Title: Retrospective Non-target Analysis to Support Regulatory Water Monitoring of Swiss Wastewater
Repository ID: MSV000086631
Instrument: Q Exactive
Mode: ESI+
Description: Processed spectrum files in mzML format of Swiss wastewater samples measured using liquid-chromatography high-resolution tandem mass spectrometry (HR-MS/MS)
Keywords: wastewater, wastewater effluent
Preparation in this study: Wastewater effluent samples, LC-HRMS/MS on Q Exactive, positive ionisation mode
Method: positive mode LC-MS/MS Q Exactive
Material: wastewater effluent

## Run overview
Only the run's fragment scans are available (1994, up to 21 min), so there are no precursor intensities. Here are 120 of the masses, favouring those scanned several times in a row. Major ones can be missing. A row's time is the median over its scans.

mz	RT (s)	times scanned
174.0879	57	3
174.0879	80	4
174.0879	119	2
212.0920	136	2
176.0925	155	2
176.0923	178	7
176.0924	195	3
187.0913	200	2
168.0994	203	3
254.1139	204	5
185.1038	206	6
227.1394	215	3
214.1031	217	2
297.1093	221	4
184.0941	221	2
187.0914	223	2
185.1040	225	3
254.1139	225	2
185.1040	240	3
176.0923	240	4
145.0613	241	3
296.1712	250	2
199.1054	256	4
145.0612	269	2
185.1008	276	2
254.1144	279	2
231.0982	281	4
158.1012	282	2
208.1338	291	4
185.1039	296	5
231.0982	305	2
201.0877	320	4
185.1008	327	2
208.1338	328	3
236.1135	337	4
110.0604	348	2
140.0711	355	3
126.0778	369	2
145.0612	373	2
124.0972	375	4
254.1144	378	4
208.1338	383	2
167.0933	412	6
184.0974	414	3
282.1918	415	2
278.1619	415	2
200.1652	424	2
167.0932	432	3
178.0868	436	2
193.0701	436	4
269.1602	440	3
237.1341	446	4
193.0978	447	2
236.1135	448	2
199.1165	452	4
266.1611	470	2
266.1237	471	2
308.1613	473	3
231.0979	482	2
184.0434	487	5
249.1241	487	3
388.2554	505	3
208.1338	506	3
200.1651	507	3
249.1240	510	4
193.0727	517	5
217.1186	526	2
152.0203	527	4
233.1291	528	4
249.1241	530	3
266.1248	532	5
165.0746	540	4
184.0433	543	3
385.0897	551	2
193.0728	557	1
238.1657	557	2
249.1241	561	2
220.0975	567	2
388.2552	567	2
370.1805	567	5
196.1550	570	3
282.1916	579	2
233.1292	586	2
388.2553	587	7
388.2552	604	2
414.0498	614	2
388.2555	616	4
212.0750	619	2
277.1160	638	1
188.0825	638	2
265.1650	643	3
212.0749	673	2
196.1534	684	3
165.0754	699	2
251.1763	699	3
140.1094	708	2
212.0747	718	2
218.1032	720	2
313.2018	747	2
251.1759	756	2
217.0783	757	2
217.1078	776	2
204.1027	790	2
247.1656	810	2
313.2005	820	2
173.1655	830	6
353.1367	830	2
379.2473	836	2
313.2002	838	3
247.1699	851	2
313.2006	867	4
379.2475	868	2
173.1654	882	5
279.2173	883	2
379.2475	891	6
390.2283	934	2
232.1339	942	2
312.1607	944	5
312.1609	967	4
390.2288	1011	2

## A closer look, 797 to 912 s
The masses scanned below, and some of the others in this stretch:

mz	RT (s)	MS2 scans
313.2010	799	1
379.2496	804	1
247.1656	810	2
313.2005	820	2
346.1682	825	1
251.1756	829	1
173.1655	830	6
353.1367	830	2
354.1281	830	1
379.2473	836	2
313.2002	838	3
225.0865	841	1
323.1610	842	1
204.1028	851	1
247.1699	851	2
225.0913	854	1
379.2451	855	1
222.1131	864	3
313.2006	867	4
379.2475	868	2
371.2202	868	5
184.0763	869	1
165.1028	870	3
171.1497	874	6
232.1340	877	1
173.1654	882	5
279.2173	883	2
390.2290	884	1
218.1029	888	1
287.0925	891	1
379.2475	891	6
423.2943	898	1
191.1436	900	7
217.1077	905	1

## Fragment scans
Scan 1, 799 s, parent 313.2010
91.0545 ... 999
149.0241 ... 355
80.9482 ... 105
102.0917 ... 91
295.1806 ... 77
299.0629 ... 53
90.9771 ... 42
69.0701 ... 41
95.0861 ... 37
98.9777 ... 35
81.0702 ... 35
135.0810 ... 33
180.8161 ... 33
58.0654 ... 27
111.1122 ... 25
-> Small ions: 102.0917 C5H12NO+, 91.0545 C7H7+. No formula scored well. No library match.

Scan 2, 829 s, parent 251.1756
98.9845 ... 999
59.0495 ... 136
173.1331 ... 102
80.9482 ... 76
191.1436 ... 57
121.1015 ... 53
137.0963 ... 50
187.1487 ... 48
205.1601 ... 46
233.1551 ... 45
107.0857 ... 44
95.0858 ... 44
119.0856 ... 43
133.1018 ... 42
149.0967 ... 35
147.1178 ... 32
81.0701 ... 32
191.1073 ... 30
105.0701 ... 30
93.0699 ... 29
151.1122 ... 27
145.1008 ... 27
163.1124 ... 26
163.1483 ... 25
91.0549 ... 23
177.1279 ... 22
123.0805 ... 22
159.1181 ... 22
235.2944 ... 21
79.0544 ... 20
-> Small ions: 173.1331 C13H17+, 121.1015 C9H13+, 59.0495 C3H7O+. No formula scored well. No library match.

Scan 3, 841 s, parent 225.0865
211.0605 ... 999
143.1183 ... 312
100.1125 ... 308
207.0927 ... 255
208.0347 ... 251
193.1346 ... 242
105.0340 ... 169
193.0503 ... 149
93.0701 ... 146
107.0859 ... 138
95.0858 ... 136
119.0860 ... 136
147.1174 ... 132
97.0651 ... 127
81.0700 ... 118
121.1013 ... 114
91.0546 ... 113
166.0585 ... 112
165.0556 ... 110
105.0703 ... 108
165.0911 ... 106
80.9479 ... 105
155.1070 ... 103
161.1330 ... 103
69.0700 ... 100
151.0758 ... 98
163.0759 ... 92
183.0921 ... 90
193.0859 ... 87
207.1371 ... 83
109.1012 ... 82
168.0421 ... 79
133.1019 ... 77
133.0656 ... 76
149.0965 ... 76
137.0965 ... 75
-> Small ions: 151.0758 C9H11O2+, 100.1125 C6H14N+, 97.0651 C6H9O+, 95.0858 C7H11+, 93.0701 C7H9+, 91.0546 C7H7+, 81.0700 C6H9+, 69.0700 C5H9+. No formula scored well. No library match.

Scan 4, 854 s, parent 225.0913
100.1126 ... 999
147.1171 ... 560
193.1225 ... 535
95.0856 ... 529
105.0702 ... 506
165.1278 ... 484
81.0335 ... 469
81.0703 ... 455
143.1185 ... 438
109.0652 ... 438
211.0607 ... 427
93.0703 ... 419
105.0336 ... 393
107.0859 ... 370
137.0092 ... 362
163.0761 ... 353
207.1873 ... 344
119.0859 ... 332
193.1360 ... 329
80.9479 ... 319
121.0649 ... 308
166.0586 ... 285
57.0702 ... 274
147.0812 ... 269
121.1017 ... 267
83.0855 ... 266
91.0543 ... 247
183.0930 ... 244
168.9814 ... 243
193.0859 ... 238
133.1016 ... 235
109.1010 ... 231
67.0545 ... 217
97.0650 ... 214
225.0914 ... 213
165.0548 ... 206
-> Tentative composition C15H13O2+. This scan alone may not settle the call.

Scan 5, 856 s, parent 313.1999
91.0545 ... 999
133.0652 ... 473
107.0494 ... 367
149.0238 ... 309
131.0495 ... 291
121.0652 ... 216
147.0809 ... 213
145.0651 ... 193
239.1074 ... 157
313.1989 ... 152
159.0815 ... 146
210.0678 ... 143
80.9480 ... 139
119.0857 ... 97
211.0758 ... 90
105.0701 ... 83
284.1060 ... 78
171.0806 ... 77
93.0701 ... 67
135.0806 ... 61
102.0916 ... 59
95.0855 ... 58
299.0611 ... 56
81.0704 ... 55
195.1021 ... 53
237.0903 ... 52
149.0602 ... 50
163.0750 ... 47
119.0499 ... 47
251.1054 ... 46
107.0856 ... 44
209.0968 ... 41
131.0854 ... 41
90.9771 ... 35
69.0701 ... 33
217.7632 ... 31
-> Small ions: 135.0806 C9H11O+, 121.0652 C8H9O+, 119.0857 C9H11+, 107.0494 C7H7O+, 105.0701 C8H9+, 102.0916 C5H12NO+, 95.0855 C7H11+, 93.0701 C7H9+, 91.0545 C7H7+, 81.0704 C6H9+. No formula scored well. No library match.

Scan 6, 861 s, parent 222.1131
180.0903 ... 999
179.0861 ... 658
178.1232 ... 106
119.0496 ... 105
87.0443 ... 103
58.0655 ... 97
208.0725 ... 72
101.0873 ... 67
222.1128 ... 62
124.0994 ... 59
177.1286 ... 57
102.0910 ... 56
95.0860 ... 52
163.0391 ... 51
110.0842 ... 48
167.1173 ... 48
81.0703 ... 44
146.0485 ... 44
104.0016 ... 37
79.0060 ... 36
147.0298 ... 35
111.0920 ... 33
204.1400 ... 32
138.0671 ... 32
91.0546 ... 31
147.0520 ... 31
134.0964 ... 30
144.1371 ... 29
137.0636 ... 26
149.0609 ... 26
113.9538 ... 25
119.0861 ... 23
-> Tentative composition C12H16NO3+.

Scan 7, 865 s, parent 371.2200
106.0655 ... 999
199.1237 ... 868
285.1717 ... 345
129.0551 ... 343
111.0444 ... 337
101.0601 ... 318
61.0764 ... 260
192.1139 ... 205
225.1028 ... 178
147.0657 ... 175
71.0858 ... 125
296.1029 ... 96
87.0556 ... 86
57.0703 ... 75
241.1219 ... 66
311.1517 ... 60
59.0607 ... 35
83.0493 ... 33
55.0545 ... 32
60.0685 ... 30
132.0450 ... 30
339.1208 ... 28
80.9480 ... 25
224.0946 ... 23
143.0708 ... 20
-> [M+H]+ of C19H26N6O2; best candidate, uncertain: CN(C)NC(=O)Nc1ccc(Cc2ccc(NC(=O)NN(C)C)cc2)cc1.
Peak assignments:
- 311.1517 C17H19N4O2+ (C2H8N2 lost)
- 285.1717 C16H21N4O+ (C3H6N2O lost)
- 225.1028 C14H13N2O+
- 199.1237 C13H15N2+
- 192.1139 C10H14N3O+
- 111.0444 C6H7O2+
- 106.0655 C7H8N+
- 101.0601 C5H9O2+
- 87.0556 C3H7N2O+
- 71.0858 C5H11+
- 61.0764 C2H9N2+
- 57.0703 C4H9+
Chance of each structure for C19H26N6O2 [M+H]+:
- CN(C)NC(=O)Nc1ccc(Cc2ccc(NC(=O)NN(C)C)cc2)cc1 (53%)
- other (47%)

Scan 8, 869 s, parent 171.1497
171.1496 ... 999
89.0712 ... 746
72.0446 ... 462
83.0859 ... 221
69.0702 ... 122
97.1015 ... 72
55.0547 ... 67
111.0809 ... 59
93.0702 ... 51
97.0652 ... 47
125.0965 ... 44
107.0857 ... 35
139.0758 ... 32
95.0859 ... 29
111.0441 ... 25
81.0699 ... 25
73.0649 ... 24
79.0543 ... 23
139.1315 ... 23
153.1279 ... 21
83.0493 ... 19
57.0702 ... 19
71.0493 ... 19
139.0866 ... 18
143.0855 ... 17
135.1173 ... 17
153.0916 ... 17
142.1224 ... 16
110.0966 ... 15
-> [M+H]+ of C9H18N2O; best candidate, uncertain: 3-Cyclohexyl-1,1-dimethylurea, CN(C)C(=O)NC1CCCCC1.
Peak assignments:
- 171.1496 C9H19N2O+ (precursor)
- 125.0965 C8H13O+ (CH6N2 lost)
- 111.0809 C7H11O+ (C2H8N2 lost)
- 107.0857 C8H11+
- 97.1015 C7H13+ (C2H6N2O lost)
- 97.0652 C6H9O+ (C3H10N2 lost)
- 93.0702 C7H9+
- 89.0712 C3H9N2O+ (C6H10 lost)
- 83.0859 C6H11+ (C3H8N2O lost)
- 72.0446 C3H6NO+ (C6H13N lost)
- 69.0702 C5H9+
- 55.0547 C4H7+
Chance of each structure for C9H18N2O [M+H]+:
- 3-Cyclohexyl-1,1-dimethylurea, CN(C)C(=O)NC1CCCCC1 (60%)
- other (40%)

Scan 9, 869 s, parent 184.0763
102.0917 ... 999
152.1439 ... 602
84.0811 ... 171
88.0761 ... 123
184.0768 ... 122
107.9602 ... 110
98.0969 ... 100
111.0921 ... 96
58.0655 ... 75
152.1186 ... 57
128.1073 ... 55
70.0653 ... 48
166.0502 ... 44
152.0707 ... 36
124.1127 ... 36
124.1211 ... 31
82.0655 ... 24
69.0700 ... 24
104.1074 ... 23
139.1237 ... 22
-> Small ions: 111.0921 C6H11N2+, 88.0761 C4H10NO+, 58.0655 C3H8N+. No formula scored well. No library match.

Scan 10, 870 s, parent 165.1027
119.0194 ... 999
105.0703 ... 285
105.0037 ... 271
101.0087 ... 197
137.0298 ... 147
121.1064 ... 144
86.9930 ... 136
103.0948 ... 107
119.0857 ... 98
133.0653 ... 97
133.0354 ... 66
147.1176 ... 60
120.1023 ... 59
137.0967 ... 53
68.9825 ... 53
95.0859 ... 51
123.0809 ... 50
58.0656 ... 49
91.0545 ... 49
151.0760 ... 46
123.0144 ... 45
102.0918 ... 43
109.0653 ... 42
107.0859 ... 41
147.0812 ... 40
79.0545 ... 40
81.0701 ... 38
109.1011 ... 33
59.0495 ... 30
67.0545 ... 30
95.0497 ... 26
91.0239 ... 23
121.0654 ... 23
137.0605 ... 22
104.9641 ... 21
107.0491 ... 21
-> Tentative composition C9H13N2O+. This spectrum alone may not be enough to confirm it.

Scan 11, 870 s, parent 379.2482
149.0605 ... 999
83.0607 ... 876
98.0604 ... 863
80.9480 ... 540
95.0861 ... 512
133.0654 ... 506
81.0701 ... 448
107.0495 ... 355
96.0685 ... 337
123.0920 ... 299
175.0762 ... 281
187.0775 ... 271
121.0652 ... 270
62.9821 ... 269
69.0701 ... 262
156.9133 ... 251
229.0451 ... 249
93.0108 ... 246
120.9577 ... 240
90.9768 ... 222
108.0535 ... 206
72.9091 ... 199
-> Small ions: 123.0920 C7H11N2+, 121.0652 C8H9O+, 107.0495 C7H7O+, 98.0604 C5H8NO+, 95.0861 C7H11+, 83.0607 C4H7N2+, 81.0701 C6H9+, 69.0701 C5H9+. No formula scored well. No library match.

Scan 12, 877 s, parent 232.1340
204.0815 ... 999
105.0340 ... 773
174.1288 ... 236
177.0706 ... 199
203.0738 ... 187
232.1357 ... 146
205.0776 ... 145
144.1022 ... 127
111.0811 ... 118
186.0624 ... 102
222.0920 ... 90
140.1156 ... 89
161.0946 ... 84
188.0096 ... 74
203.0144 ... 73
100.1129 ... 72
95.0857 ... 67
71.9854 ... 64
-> Small ions: 174.1288 C12H16N+, 111.0811 C7H11O+, 95.0857 C7H11+. No formula scored well. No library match.

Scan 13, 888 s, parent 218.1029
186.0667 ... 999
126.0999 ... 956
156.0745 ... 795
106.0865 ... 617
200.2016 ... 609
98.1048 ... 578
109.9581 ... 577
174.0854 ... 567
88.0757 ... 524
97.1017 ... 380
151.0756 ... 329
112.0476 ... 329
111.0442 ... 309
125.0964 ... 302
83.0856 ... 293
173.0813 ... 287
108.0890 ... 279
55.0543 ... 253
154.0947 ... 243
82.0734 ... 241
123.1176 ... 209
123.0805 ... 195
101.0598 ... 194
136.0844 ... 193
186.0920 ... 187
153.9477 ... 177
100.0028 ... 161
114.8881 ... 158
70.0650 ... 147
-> Neutral losses: CH3NO to 173.0813. Small ions: 173.0813 C8H13O4+, 111.0442 C6H7O2+, 106.0865 C4H12NO2+, 101.0598 C5H9O2+, 100.0028 C3H2NO3+, 88.0757 C4H10NO+, 83.0856 C6H11+, 70.0650 C4H8N+, 55.0543 C4H7+. No formula scored well. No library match.

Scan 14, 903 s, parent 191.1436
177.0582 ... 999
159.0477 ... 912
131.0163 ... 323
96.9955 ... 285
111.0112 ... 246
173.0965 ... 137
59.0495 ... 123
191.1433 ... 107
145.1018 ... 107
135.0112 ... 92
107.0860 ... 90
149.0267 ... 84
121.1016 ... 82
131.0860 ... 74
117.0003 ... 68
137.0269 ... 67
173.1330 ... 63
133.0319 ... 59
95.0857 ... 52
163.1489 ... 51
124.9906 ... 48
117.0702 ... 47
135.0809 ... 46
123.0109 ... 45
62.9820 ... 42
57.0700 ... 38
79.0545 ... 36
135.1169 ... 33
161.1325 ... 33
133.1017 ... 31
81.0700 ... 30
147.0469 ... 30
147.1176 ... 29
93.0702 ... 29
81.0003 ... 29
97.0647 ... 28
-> Tentative composition C13H19O+. Some main peaks are unassigned, so the spectrum may be mixed.

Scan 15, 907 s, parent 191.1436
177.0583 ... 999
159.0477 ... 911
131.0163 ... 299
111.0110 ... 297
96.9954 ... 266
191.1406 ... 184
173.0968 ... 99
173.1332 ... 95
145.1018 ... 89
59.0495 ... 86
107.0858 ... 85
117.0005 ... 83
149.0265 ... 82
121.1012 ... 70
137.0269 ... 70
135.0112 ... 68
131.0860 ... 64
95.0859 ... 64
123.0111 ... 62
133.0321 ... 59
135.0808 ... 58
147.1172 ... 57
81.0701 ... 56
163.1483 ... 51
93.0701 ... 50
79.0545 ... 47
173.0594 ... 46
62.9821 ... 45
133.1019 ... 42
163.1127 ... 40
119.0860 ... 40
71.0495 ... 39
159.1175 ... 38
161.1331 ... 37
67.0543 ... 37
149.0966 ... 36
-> Tentative composition C13H19O+. Some main peaks are unassigned, so the spectrum may be mixed.

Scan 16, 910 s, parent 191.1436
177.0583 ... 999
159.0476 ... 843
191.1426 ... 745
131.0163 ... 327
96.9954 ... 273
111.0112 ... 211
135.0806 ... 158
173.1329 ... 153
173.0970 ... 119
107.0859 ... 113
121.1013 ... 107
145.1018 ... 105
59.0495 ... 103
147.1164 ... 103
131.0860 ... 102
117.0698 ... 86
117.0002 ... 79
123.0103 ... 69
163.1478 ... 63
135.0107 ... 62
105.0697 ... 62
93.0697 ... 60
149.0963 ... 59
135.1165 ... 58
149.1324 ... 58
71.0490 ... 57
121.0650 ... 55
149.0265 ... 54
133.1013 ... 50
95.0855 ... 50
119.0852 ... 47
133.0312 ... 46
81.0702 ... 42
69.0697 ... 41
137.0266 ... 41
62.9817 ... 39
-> Tentative composition C13H19O+. Some main peaks are unassigned, so the spectrum may be mixed.

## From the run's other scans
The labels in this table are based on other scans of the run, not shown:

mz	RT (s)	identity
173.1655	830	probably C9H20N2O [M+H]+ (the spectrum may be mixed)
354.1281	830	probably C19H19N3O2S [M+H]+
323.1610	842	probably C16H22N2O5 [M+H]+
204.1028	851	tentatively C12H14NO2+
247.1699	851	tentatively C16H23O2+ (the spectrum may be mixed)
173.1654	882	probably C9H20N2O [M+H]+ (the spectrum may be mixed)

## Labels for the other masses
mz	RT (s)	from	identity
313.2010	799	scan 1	unknown
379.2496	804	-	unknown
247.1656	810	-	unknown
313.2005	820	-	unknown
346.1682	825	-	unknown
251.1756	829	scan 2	unknown
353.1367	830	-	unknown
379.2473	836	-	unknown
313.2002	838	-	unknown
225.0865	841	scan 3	unknown
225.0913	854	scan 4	tentatively C15H13O2+
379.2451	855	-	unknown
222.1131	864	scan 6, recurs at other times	tentatively C12H16NO3+ (perhaps background, or a peak's tail)
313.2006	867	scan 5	unknown
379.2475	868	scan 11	unknown
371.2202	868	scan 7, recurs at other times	tentatively CN(C)NC(=O)Nc1ccc(Cc2ccc(NC(=O)NN(C)C)cc2)cc1, C19H26N6O2 [M+H]+ (perhaps background, or a peak's tail)
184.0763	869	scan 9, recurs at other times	unknown (perhaps background, or a peak's tail)
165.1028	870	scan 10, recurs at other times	tentatively C9H13N2O+ (perhaps background, or a peak's tail)
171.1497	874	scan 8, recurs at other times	tentatively 3-Cyclohexyl-1,1-dimethylurea, C9H18N2O [M+H]+ (perhaps background, or a peak's tail)
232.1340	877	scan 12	unknown
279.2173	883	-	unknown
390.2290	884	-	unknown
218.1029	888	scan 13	unknown
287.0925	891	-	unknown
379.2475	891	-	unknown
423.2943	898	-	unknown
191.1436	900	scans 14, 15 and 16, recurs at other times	tentatively C13H19O+ (the spectrum may be mixed) (perhaps background, or a peak's tail)
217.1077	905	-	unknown